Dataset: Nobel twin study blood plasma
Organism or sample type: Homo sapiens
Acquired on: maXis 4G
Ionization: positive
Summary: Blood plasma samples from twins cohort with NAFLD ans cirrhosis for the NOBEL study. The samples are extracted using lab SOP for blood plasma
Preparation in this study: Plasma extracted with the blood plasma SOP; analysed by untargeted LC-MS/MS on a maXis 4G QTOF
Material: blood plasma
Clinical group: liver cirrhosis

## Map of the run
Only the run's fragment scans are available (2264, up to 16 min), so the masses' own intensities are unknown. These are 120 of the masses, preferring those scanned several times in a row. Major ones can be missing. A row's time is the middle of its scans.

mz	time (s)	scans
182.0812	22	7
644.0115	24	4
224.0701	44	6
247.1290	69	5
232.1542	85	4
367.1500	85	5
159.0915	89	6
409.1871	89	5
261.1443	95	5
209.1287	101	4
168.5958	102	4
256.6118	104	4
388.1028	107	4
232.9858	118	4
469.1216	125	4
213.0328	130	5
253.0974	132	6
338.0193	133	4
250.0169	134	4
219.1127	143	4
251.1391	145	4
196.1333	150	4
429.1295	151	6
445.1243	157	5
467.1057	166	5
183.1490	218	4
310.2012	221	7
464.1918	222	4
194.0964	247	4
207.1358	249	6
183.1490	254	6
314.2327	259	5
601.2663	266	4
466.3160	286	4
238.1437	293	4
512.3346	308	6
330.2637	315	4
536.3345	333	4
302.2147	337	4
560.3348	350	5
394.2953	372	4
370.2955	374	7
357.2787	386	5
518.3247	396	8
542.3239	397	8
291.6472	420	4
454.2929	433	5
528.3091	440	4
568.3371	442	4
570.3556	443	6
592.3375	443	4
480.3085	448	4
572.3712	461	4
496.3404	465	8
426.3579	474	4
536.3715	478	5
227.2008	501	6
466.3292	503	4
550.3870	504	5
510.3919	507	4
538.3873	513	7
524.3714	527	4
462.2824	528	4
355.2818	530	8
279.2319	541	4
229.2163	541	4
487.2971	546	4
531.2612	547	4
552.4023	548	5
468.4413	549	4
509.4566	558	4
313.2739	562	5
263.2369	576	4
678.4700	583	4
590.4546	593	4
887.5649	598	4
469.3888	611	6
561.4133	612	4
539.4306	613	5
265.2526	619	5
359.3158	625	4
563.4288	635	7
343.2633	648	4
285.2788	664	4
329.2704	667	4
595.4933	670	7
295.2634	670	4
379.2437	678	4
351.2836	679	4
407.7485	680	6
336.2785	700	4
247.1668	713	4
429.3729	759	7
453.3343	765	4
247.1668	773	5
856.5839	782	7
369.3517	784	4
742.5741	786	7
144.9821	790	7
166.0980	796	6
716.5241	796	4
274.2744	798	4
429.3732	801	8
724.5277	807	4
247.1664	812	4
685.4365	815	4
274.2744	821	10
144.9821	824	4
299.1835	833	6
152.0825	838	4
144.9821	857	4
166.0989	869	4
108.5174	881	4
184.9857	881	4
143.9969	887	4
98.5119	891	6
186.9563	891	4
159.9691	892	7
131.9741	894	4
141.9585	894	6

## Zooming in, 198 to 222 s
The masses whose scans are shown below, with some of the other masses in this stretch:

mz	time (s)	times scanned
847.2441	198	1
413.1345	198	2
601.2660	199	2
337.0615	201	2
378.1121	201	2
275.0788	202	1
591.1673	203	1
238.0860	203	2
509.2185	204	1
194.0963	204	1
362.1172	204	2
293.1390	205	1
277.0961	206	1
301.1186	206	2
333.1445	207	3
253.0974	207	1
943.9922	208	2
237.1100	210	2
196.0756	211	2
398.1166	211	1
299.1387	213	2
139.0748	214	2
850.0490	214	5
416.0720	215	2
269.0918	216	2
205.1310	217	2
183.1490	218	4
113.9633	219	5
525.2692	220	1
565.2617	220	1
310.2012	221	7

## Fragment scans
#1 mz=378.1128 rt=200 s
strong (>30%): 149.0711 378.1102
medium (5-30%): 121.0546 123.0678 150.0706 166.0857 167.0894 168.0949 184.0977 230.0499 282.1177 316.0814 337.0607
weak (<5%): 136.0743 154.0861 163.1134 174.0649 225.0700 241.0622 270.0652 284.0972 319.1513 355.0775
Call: Ion formula probably C17H20N3O5S+. (p = 0.53).
Peak assignments: m/z 378.1102 C17H20N3O5S+ precursor; m/z 230.0499 C12H10N2OS+•; m/z 166.0857 C9H12NO2+; m/z 154.0861 C8H12NO2+; m/z 149.0711 C8H9N2O+; m/z 123.0678 C7H9NO+•
Ranked candidates for C17H19N3O5S [M+H]+: COc1ccc2nc(S(=O)(=O)Cc3ncc(CO)c(OC)c3C)[nH]c2c1 0.12; none of these 0.88

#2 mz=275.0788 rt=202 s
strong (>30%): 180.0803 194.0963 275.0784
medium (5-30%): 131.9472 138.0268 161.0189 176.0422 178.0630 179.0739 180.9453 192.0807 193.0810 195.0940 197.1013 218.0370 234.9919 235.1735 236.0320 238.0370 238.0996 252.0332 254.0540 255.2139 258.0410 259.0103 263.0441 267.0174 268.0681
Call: Ion formula probably C15H12N2NaO2+. This ion alone may not settle the call.

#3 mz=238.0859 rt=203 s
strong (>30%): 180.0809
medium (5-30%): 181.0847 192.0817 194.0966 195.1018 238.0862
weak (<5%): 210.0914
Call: The ion is C15H12NO2+. (p = 0.97).
Peak assignments: m/z 238.0862 C15H12NO2+ precursor; m/z 210.0914 C14H12NO+; m/z 194.0966 C14H12N+; m/z 180.0809 C13H10N+

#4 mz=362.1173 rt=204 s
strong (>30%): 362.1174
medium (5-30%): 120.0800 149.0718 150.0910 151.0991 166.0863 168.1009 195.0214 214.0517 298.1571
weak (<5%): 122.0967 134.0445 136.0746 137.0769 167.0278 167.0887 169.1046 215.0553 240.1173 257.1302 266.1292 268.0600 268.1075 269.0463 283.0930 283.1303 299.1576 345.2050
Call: Tentatively Omeprazole sulfone, COc1ccc2nc(S(=O)(=O)Cc3ncc(C)c(OC)c3C)[nH]c2c1 (C17H19N3O4S, [M+H]+). (p = 0.67).
Peak assignments: m/z 362.1174 C17H20N3O4S+ precursor; m/z 268.1075 C15H14N3O2+; m/z 268.0600 C15H10NO4+; m/z 266.1292 C16H16N3O+; m/z 195.0214 C8H7N2O2S+; m/z 168.1009 C9H14NO2+; m/z 167.0278 C7H7N2OS+; m/z 166.0863 C9H12NO2+; m/z 151.0991 C9H13NO+•; m/z 150.0910 C9H12NO+; m/z 136.0746 C8H10NO+; m/z 134.0445 C4H8NO4+; m/z 122.0967 C8H12N+; m/z 120.0800 C8H10N+
Ranked candidates for C17H19N3O4S [M+H]+: Omeprazole sulfone, COc1ccc2nc(S(=O)(=O)Cc3ncc(C)c(OC)c3C)[nH]c2c1 0.67; none of these 0.33

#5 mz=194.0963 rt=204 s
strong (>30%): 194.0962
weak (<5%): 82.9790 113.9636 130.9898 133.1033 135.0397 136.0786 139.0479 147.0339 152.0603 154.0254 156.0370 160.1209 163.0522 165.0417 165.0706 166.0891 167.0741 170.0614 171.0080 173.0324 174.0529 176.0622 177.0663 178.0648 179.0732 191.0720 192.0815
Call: Likely formula C14H11N ([M+H]+, ion C14H12N+).

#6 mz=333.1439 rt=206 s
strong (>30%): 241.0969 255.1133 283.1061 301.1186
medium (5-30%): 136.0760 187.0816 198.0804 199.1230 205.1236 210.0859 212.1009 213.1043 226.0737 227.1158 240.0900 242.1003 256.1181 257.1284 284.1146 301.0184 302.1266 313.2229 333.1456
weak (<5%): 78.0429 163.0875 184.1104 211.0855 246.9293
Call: Likely formula C17H20N2O5 ([M+H]+, ion C17H21N2O5+). (p = 0.93).
Peak assignments: m/z 333.1456 C17H21N2O5+ precursor; m/z 302.1266 C16H18N2O4+•; m/z 301.1186 C16H17N2O4+; m/z 283.1061 C16H15N2O3+; m/z 257.1284 C15H17N2O2+; m/z 255.1133 C15H15N2O2+; m/z 241.0969 C14H13N2O2+; m/z 227.1158 C11H17NO4+•; m/z 211.0855 C13H11N2O+; m/z 199.1230 C13H15N2+; m/z 136.0760 C8H10NO+

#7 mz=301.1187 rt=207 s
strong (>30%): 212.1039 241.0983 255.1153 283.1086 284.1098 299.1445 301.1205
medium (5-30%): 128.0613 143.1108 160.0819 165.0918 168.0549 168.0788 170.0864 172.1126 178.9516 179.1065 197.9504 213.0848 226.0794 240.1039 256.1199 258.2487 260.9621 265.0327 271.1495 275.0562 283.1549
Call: Precursor loses H2O to 283.1086, C2H4O2 to 241.0983. Low-mass fragments fit 168.0549 C10H6N3+.

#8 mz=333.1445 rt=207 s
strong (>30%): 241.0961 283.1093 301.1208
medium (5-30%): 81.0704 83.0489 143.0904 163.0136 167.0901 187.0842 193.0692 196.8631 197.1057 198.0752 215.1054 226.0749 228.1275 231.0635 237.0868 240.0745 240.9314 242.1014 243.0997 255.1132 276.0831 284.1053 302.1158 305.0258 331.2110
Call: The ion is C17H21N2O5+. A better scan would help confirm this.

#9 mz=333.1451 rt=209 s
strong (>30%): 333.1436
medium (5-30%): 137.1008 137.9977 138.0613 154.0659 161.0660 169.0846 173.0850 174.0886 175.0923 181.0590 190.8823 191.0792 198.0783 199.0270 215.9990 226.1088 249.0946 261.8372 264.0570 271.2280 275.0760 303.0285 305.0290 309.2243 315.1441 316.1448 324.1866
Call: The ion is C17H21N2O5+. A better scan would help confirm this.

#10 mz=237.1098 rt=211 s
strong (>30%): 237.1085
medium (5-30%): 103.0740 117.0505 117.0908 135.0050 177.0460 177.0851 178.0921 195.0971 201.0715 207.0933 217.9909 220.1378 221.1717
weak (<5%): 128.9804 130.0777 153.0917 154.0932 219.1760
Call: Ion formula probably C11H18NaO4+. A better scan would help confirm this.

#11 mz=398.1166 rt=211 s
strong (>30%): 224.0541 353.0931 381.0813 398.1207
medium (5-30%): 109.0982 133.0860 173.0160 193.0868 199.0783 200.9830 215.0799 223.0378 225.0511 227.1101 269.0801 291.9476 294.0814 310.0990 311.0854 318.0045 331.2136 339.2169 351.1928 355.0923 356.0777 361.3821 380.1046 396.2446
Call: Precursor loses H2O to 380.1046. Low-mass fragments fit 133.0860 C6H13O3+. Commonly read as 133.0860 (polyethylene glycol unit), though other structures fit.

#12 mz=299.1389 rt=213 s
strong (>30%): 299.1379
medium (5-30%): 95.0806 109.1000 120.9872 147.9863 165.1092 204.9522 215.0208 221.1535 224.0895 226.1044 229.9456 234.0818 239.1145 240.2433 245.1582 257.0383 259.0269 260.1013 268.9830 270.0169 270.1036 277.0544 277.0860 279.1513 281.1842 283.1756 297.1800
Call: Ion formula probably C17H19N2O3+. A better scan would help confirm this.

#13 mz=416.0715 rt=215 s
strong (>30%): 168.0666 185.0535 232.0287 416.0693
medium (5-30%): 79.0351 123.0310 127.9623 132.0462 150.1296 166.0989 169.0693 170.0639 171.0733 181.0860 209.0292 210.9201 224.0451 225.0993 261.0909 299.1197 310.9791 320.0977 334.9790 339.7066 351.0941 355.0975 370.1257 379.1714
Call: Tentatively COc1cc[n+]([O-])c(CS(=O)(=O)c2nc3ccc(OC(F)F)cc3[nH]2)c1OC (C16H15F2N3O6S, [M+H]+). A better scan would help confirm this. (p = 0.65).
Peak assignments: m/z 416.0693 C16H16F2N3O6S+ precursor; m/z 355.0975 C15H15F2N3O5+•; m/z 261.0909 C15H14FO3+; m/z 232.0287 C5H11FNO6S+; m/z 185.0535 C8H10FN2S+; m/z 171.0733 C8H9F2N2+; m/z 168.0666 C5H11FNO4+; m/z 132.0462 C5H7FNO2+; m/z 123.0310 C6H5NO2+•; m/z 79.0351 C3H5F2+
Ranked candidates for C16H15F2N3O6S [M+H]+: COc1cc[n+]([O-])c(CS(=O)(=O)c2nc3ccc(OC(F)F)cc3[nH]2)c1OC 0.65; none of these 0.35

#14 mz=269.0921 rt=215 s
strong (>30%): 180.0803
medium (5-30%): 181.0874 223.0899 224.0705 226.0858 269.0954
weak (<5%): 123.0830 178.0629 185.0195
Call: Precursor loses CH3NO to 224.0705. Ranked ion formulas (unconfirmed): C15H13N2O3+, score 0.97. The first would be C15H12N2O3 as [M+H]+. Under C15H13N2O3+: assigned product ions: 226.0858 C14H12NO2+, 224.0705 C14H10NO2+, 180.0803 C13H10N+.

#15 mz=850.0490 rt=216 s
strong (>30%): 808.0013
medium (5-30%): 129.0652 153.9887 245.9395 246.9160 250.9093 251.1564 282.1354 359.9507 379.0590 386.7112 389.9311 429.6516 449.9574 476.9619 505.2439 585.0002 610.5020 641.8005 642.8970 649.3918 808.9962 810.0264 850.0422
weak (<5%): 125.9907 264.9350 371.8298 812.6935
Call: Precursor loses C3H6 to 808.0013. Low-mass fragments fit 129.0652 C5H9N2O2+.

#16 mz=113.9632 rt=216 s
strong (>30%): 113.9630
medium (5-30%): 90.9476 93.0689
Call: Likely iron adduct ion: FeC2H4NO+. A better scan would help confirm this. (p = 0.93)

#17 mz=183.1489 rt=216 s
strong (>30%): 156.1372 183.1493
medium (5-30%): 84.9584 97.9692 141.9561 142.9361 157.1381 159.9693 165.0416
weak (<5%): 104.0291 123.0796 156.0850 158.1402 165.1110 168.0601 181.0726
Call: Ion formula probably C10H19N2O+. (p = 0.53).
Peak assignments: m/z 183.1493 C10H19N2O+ precursor; m/z 156.1372 C9H18NO+; m/z 123.0796 C8H11O+

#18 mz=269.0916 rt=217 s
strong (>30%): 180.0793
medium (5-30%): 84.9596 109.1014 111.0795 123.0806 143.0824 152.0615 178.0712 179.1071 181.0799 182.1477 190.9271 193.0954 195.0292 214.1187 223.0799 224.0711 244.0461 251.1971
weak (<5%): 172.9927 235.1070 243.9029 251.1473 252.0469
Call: Ion formula probably C15H13N2O3+.

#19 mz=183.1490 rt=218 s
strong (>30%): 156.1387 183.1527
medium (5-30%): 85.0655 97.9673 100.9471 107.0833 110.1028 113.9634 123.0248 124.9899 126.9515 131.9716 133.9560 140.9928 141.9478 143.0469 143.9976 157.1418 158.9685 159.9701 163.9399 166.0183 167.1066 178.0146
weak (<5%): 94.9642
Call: Ion formula probably C10H19N2O+. (p = 0.54).
Peak assignments: m/z 156.1387 C9H18NO+; m/z 85.0655 C5H9O+

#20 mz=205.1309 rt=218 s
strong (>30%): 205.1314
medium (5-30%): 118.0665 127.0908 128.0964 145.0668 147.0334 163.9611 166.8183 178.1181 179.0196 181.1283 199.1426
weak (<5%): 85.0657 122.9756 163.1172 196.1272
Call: Ion formula probably C10H18N2NaO+. A better scan would help confirm this.

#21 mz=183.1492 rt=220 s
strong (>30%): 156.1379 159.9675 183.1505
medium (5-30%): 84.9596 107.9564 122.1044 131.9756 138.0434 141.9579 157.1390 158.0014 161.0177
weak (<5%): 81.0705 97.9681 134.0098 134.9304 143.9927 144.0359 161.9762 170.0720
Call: Precursor loses HCN to 156.1379. Low-mass fragments fit 156.1379 C9H18NO+.

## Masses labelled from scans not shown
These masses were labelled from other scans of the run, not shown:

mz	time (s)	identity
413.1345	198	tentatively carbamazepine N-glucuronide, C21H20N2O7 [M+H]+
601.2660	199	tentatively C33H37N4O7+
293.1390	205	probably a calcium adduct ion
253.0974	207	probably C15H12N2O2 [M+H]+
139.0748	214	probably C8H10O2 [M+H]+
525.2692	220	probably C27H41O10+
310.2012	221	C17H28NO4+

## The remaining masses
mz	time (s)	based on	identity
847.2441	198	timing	probably [2M+Na]+ of the molecule that gives 413.1345 (tentatively carbamazepine N-glucuronide)
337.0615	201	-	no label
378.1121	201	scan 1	tentatively C17H20N3O5S+
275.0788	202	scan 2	tentatively C15H12N2NaO2+
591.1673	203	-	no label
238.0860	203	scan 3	C15H12NO2+
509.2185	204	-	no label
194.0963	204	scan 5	probably C14H11N [M+H]+
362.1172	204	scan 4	tentatively Omeprazole sulfone, C17H19N3O4S [M+H]+
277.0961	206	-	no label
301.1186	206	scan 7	no label
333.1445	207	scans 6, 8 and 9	probably C17H20N2O5 [M+H]+
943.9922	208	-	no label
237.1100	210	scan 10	tentatively C11H18NaO4+
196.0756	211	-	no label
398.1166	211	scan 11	no label
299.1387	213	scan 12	tentatively C17H19N2O3+
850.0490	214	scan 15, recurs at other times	no label (perhaps background, or a peak's tail)
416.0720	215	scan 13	tentatively COc1cc[n+]([O-])c(CS(=O)(=O)c2nc3ccc(OC(F)F)cc3[nH]2)c1OC, C16H15F2N3O6S [M+H]+
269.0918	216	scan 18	tentatively C15H13N2O3+
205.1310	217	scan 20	tentatively C10H18N2NaO+
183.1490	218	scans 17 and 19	tentatively C10H19N2O+
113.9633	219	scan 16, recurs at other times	probably an iron adduct ion (perhaps background, or a peak's tail)
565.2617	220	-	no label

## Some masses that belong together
- At 198 s, 2 masses probably come from one molecule, tentatively carbamazepine N-glucuronide (C21H20N2O7): 413.1345 [M+H]+ and 847.2441 [2M+Na]+.